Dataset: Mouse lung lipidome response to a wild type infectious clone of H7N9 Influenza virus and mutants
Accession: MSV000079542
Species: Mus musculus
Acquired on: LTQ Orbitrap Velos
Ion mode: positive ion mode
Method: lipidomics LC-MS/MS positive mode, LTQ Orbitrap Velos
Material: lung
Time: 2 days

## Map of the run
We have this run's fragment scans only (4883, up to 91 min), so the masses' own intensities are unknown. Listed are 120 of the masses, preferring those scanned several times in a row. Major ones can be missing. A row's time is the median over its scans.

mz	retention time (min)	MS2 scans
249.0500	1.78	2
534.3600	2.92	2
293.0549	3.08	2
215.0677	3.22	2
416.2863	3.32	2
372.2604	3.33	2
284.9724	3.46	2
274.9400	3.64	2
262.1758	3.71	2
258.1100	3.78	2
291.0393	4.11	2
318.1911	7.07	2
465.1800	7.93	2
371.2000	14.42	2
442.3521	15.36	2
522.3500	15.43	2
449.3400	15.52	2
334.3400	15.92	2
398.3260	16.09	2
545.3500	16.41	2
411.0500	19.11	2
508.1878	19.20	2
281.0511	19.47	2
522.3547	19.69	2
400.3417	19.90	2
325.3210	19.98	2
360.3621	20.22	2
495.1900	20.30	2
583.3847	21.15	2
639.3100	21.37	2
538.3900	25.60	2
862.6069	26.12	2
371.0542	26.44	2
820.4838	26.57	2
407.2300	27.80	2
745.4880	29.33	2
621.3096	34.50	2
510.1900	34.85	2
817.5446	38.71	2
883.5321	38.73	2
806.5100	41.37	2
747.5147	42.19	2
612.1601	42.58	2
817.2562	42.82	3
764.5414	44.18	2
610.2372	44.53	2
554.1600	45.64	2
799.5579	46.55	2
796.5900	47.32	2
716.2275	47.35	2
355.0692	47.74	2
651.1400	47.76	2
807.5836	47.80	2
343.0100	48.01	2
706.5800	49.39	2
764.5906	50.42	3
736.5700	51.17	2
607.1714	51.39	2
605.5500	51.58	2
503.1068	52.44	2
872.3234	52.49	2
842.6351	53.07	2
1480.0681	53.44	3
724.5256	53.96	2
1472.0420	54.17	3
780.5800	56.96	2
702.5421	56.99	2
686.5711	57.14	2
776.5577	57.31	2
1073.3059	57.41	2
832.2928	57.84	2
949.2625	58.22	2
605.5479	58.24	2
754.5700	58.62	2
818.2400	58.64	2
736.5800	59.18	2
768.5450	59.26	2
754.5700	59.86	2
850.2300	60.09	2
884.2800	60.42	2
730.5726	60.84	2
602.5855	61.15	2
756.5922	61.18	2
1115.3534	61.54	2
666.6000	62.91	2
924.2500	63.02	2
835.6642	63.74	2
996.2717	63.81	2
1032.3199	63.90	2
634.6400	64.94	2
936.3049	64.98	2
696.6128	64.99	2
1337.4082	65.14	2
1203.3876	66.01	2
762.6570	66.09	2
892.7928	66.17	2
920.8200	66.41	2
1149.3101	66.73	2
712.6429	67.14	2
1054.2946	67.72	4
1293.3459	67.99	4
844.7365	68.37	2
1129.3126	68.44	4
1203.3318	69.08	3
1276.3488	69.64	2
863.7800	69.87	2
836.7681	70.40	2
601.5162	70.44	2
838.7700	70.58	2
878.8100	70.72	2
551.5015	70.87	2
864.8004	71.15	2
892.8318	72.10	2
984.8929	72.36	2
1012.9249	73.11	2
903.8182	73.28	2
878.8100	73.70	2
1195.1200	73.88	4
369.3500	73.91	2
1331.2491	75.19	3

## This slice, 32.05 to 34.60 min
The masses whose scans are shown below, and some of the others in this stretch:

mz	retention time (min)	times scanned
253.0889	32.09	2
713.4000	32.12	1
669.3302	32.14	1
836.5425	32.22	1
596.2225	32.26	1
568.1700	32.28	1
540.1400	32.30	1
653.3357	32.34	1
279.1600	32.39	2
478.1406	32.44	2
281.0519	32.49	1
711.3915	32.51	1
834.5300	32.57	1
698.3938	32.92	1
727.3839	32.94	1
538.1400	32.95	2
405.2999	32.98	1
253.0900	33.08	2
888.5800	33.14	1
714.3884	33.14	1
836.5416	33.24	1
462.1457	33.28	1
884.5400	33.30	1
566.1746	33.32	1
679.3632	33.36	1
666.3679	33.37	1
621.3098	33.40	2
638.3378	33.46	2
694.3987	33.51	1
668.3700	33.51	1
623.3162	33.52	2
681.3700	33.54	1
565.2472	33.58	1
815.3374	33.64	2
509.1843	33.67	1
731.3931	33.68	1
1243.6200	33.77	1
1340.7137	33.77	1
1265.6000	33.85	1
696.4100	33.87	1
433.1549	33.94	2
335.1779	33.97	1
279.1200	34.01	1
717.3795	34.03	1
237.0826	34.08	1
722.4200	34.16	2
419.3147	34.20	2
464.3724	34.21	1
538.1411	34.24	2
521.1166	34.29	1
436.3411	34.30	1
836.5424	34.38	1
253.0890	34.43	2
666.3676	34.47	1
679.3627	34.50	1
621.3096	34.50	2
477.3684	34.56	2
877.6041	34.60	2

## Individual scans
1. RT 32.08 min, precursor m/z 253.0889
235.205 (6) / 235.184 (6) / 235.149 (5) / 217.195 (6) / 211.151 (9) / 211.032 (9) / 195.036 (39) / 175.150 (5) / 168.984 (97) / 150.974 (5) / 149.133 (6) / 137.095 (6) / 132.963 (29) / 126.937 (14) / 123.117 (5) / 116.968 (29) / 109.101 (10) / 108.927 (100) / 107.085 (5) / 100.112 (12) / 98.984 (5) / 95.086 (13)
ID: Fragments with one fitting formula: 149.133 C11H17+, 109.101 C8H13+, 107.085 C8H11+, 95.086 C7H11+.

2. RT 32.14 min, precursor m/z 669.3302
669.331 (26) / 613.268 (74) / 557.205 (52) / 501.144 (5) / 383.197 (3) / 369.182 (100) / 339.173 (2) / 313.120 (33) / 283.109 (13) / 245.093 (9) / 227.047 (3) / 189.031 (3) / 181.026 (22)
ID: Precursor loses C4H8 to 613.268. Tentative formulas, best first: C41H46N2NaO5+ 0.17; C34H55O9P2+ 0.16.

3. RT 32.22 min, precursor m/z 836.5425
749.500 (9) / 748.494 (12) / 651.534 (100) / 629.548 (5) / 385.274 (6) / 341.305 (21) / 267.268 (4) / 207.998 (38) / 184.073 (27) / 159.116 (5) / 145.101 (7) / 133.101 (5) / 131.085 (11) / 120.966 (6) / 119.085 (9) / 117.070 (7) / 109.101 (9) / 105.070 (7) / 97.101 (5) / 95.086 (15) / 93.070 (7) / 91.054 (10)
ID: Level 3: PS 40:6 | C46H78NO10P | [M+H]+.
Annotated peaks: 91.054 C7H7+; 93.070 C7H9+; 95.086 C7H11+; 97.101 C7H13+; 105.070 C8H9+; 109.101 C8H13+; 117.070 C9H9+; 119.085 C9H11+; 131.085 C10H11+; 133.101 C10H13+; 145.101 C11H13+; 159.116 C12H15+; 267.268 C18H35O+; 341.305 C21H41O3+; 385.274 C25H37O3+; 629.548 C41H73O4+; 748.494 C42H71NO8P+

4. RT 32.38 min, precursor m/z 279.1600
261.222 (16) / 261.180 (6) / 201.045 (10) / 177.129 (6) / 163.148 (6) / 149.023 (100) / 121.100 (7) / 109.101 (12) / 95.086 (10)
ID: Ion C16H23O4+, likely [M+H]+ of C16H22O4; structure open. Confidence 0.95. Class: Benzene and substituted derivatives.
Annotated peaks: 95.086 C7H11+; 109.101 C8H13+; 121.100 C9H13+; 149.023 C8H5O3+; 163.148 C12H19+

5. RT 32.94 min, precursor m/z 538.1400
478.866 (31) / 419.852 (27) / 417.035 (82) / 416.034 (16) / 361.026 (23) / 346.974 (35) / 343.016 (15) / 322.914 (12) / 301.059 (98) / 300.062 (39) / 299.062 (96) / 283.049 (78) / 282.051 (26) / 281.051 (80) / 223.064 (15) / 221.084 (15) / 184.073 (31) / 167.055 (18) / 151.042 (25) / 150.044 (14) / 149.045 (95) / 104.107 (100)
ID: Fragments with one fitting formula: 104.107 C5H14NO+.

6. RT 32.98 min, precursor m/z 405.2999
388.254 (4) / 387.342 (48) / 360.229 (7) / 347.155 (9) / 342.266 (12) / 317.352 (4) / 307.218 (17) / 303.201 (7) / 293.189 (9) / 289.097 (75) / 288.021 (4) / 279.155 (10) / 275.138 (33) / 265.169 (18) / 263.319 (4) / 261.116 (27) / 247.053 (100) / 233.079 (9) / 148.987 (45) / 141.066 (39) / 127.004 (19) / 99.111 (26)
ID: Tentative composition C25H41O4+. This scan alone may not settle the call. Much of the strong signal is not assigned to this ion.

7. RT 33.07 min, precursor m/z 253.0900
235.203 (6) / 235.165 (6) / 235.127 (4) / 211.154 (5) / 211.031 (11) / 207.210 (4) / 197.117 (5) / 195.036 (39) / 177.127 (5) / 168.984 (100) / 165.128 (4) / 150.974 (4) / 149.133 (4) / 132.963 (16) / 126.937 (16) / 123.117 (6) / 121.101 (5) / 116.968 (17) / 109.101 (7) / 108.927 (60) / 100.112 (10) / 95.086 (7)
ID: Fragments with one fitting formula: 123.117 C9H15+, 109.101 C8H13+, 95.086 C7H11+.

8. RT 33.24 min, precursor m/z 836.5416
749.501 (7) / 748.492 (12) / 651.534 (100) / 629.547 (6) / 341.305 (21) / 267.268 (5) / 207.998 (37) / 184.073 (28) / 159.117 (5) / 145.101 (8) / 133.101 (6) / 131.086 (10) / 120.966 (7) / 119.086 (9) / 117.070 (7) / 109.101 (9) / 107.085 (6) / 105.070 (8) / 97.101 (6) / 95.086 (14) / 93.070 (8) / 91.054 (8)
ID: Fragments are those of a phosphatidylserine. Mass fits PS 40:6, C46H78NO10P, as [M+H]+.
Annotated peaks: 91.054 C7H7+; 93.070 C7H9+; 95.086 C7H11+; 97.101 C7H13+; 105.070 C8H9+; 107.085 C8H11+; 109.101 C8H13+; 117.070 C9H9+; 119.086 C9H11+; 131.086 C10H11+; 133.101 C10H13+; 145.101 C11H13+; 159.117 C12H15+; 267.268 C18H35O+; 341.305 C21H41O3+; 748.492 C42H71NO8P+

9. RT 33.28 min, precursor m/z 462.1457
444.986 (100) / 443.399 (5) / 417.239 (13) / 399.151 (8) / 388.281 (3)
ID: Likely siloxane background ion. This scan alone may not settle the call. Confidence 0.93.

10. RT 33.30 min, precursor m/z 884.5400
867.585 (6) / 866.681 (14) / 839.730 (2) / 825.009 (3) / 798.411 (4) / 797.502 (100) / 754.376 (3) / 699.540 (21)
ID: Tentative composition C48H80NNaO10P+.

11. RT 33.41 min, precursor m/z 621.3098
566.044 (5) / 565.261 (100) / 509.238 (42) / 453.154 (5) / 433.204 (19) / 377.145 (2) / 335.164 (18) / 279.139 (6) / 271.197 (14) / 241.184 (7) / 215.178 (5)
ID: The ion is C33H51O7P2+. This scan alone may not settle the call.

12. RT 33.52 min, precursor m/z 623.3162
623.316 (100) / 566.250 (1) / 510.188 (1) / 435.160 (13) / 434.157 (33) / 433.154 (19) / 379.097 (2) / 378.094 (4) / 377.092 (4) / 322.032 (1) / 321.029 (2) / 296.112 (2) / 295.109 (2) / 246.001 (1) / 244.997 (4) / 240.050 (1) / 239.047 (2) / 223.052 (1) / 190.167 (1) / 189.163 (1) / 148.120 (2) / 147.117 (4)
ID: Tentative composition C33H51O7P2+. What was isolated is the M+2 isotope of that ion.

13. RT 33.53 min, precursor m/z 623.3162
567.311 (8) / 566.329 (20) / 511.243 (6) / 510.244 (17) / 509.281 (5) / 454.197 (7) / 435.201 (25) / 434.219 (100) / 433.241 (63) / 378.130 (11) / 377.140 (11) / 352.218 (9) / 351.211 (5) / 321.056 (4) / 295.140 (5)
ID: Tentative composition C33H51O7P2+. What was isolated is the M+2 isotope of that ion.

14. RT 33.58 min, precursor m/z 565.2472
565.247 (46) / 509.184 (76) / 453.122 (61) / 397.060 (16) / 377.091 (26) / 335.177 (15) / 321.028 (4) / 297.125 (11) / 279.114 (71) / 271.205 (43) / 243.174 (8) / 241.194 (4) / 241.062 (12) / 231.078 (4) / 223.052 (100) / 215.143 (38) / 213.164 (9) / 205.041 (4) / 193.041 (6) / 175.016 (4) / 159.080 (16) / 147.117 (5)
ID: Tentative composition C29H43O7P2+. Confidence 0.58.
Annotated peaks: 147.117 C11H15+; 159.080 C11H11O+; 213.164 C16H21+; 215.143 C15H19O+; 223.052 C11H12O3P+; 231.078 C10H16O4P+; 241.062 C11H14O4P+; 243.174 C17H23O+; 271.205 C19H27O+; 279.114 C15H20O3P+; 297.125 C15H22O4P+; 321.028 C11H15O7P2+; 335.177 C19H28O3P+; 377.091 C15H23O7P2+; 397.060 C17H19O7P2+; 453.122 C21H27O7P2+; 509.184 C25H35O7P2+; 565.247 C29H43O7P2+ precursor

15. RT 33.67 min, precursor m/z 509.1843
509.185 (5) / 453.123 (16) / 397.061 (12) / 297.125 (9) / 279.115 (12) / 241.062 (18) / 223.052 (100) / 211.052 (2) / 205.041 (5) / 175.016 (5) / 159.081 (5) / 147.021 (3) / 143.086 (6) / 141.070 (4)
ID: Likely metal adduct ion. Confidence 0.66.

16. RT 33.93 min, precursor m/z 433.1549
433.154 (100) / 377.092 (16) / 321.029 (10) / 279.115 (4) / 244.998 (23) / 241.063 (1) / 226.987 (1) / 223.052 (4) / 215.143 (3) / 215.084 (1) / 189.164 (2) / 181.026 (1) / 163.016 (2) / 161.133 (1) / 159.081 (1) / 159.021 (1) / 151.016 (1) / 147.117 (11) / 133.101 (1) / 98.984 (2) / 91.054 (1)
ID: Precursor loses C4H8 to 377.092. Fragments with one fitting formula: 161.133 C12H17+, 147.117 C11H15+.

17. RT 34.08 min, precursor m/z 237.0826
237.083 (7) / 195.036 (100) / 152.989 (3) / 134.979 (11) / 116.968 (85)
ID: Likely inorganic or metal-containing ion. Confidence 0.93.

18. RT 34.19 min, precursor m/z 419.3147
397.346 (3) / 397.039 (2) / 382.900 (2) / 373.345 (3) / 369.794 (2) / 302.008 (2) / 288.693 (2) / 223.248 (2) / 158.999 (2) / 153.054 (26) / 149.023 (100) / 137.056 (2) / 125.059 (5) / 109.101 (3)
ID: The ion is C26H43O4+. Confidence 0.94. Class: Benzene and substituted derivatives.
Candidates for C26H42O4 [M+H]+, with the chance of each: Diisononyl phthalate, CC(C)CCCCCCOC(=O)c1ccccc1C(=O)OCCCCCCC(C)C: 8%; Octyl decyl phthalate, CCCCCCCCCCOC(=O)c1ccccc1C(=O)OCCCCCCCC: 6%; Dinonyl phthalate, CCCCCCCCCOC(=O)c1ccccc1C(=O)OCCCCCCCCC: 4%; not listed: 82%
Annotated peaks: 125.059 C7H9O2+; 149.023 C8H5O3+; 153.054 C8H9O3+

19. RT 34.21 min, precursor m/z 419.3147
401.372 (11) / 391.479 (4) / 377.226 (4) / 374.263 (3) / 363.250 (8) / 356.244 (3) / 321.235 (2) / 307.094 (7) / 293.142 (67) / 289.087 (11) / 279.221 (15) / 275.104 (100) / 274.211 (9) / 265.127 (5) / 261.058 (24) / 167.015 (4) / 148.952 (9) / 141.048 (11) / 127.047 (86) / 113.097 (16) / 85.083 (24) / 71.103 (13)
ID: Tentative composition C26H43O4+. This scan alone may not settle the call. Much of the strong signal is not assigned to this ion.

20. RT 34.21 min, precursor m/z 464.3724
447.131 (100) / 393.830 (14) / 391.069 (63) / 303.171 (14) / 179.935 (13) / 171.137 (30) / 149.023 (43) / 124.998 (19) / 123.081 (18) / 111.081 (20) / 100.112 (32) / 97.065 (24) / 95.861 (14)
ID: The ion is C28H50NO4+. This scan alone may not settle the call.

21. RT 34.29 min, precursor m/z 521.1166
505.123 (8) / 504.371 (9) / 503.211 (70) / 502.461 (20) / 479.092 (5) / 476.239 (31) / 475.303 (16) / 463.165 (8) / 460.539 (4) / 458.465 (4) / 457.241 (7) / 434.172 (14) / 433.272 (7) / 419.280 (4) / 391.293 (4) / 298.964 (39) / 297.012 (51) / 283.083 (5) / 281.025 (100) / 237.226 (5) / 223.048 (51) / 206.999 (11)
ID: Likely siloxane background ion. This scan alone may not settle the call. Confidence 0.93.

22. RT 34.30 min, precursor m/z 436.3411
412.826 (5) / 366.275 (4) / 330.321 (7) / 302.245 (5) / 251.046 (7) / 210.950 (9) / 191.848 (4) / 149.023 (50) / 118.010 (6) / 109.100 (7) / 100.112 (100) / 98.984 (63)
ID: Tentative composition C26H46NO4+. This ion alone may not settle the call. Confidence 0.85.
Annotated peaks: 109.100 C8H13+; 149.023 C8H5O3+

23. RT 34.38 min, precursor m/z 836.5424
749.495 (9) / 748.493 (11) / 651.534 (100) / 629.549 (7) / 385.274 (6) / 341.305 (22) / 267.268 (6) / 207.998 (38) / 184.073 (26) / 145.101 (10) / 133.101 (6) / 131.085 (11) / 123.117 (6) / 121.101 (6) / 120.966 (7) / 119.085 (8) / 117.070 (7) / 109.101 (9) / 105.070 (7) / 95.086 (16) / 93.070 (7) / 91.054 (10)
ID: [M+H]+ of PS 40:6, C46H78NO10P (rule-based lipid annotation). Sum composition; the individual chains are not resolved.
Annotated peaks: 91.054 C7H7+; 93.070 C7H9+; 95.086 C7H11+; 105.070 C8H9+; 109.101 C8H13+; 117.070 C9H9+; 119.085 C9H11+; 121.101 C9H13+; 123.117 C9H15+; 131.085 C10H11+; 133.101 C10H13+; 145.101 C11H13+; 267.268 C18H35O+; 341.305 C21H41O3+; 385.274 C25H37O3+; 629.549 C41H73O4+; 748.493 C42H71NO8P+

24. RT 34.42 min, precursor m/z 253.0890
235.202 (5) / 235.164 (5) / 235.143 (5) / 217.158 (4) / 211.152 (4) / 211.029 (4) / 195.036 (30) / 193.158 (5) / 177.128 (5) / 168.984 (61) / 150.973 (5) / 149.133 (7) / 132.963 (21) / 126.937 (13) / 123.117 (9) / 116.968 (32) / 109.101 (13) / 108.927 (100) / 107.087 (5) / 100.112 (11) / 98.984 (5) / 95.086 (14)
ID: Fragments with one fitting formula: 149.133 C11H17+, 123.117 C9H15+, 109.101 C8H13+, 95.086 C7H11+.

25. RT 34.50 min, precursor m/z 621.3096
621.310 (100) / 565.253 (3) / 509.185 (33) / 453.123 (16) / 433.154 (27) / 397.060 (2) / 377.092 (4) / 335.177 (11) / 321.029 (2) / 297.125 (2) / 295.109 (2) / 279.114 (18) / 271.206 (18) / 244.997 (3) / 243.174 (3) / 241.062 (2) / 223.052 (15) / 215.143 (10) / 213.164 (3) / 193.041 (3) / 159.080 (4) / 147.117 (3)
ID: Ion C33H51O7P2+, likely [M+H]+ of C33H50O7P2; structure open. Confidence 0.96. Class: Benzene and substituted derivatives.
Annotated peaks: 147.117 C11H15+; 159.080 C11H11O+; 213.164 C16H21+; 215.143 C15H19O+; 223.052 C11H12O3P+; 241.062 C11H14O4P+; 243.174 C17H23O+; 244.997 C5H11O7P2+; 271.206 C19H27O+; 279.114 C15H20O3P+; 295.109 C15H20O4P+; 297.125 C15H22O4P+; 321.029 C11H15O7P2+; 335.177 C19H28O3P+; 377.092 C15H23O7P2+; 397.060 C17H19O7P2+; 433.154 C19H31O7P2+; 453.123 C21H27O7P2+; 509.185 C25H35O7P2+; 621.310 C33H51O7P2+ precursor

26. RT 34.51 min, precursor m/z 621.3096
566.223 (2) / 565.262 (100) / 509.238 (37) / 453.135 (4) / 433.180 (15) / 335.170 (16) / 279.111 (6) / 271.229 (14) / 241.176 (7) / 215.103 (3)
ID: The ion is C33H51O7P2+. This scan alone may not settle the call.

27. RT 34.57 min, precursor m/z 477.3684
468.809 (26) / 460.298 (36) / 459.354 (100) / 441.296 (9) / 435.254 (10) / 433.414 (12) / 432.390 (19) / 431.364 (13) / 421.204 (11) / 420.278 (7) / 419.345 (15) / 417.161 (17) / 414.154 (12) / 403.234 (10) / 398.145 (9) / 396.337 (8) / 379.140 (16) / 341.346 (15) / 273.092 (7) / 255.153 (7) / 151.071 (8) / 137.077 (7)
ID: Tentative composition C28H49N2O4+. This scan alone may not settle the call.

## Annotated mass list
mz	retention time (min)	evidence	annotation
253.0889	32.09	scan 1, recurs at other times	unknown (perhaps background, or a peak's tail)
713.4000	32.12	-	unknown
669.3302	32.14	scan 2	unknown
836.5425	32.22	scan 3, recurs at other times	PS 40:6, C46H78NO10P [M+H]+ (perhaps background, or a peak's tail)
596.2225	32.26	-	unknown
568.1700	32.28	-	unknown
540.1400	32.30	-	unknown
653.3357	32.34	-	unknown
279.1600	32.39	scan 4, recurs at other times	probably C16H22O4 [M+H]+ (perhaps background, or a peak's tail)
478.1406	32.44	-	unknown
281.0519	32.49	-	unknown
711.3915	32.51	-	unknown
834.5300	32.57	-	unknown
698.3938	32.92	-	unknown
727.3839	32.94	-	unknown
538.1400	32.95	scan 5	unknown
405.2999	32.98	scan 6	tentatively C25H41O4+ (the spectrum may be mixed)
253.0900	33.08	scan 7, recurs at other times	unknown (perhaps background, or a peak's tail)
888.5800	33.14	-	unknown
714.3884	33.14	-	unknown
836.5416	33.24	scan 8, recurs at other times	PS 40:6, C46H78NO10P [M+H]+ (perhaps background, or a peak's tail)
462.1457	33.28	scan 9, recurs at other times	probably a siloxane background ion (perhaps background, or a peak's tail)
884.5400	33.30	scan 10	tentatively C48H80NNaO10P+
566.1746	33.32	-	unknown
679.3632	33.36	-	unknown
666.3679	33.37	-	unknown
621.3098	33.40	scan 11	probably C33H51O7P2+
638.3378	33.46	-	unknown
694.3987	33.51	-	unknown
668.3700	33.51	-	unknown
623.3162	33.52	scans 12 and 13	perhaps an isotope peak of C33H51O7P2+
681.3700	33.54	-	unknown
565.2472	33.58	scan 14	tentatively C29H43O7P2+
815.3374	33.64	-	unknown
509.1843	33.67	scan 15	probably a metal adduct ion
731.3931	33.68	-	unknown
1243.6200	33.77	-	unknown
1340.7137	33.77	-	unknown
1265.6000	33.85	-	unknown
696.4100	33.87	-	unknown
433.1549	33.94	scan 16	unknown
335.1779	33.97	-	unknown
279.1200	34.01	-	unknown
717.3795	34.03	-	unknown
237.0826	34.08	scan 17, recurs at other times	probably an inorganic or metal-containing ion (perhaps background, or a peak's tail)
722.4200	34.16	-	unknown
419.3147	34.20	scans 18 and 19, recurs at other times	C26H43O4+ (perhaps background, or a peak's tail)
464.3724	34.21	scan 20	probably C28H50NO4+
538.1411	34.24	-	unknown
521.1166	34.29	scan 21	probably a siloxane background ion
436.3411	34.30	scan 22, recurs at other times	tentatively C26H46NO4+ (perhaps background, or a peak's tail)
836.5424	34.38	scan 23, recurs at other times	PS 40:6, C46H78NO10P [M+H]+ (perhaps background, or a peak's tail)
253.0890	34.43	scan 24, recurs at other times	unknown (perhaps background, or a peak's tail)
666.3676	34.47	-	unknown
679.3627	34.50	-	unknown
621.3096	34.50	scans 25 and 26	probably C33H50O7P2 [M+H]+
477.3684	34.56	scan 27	tentatively C28H49N2O4+
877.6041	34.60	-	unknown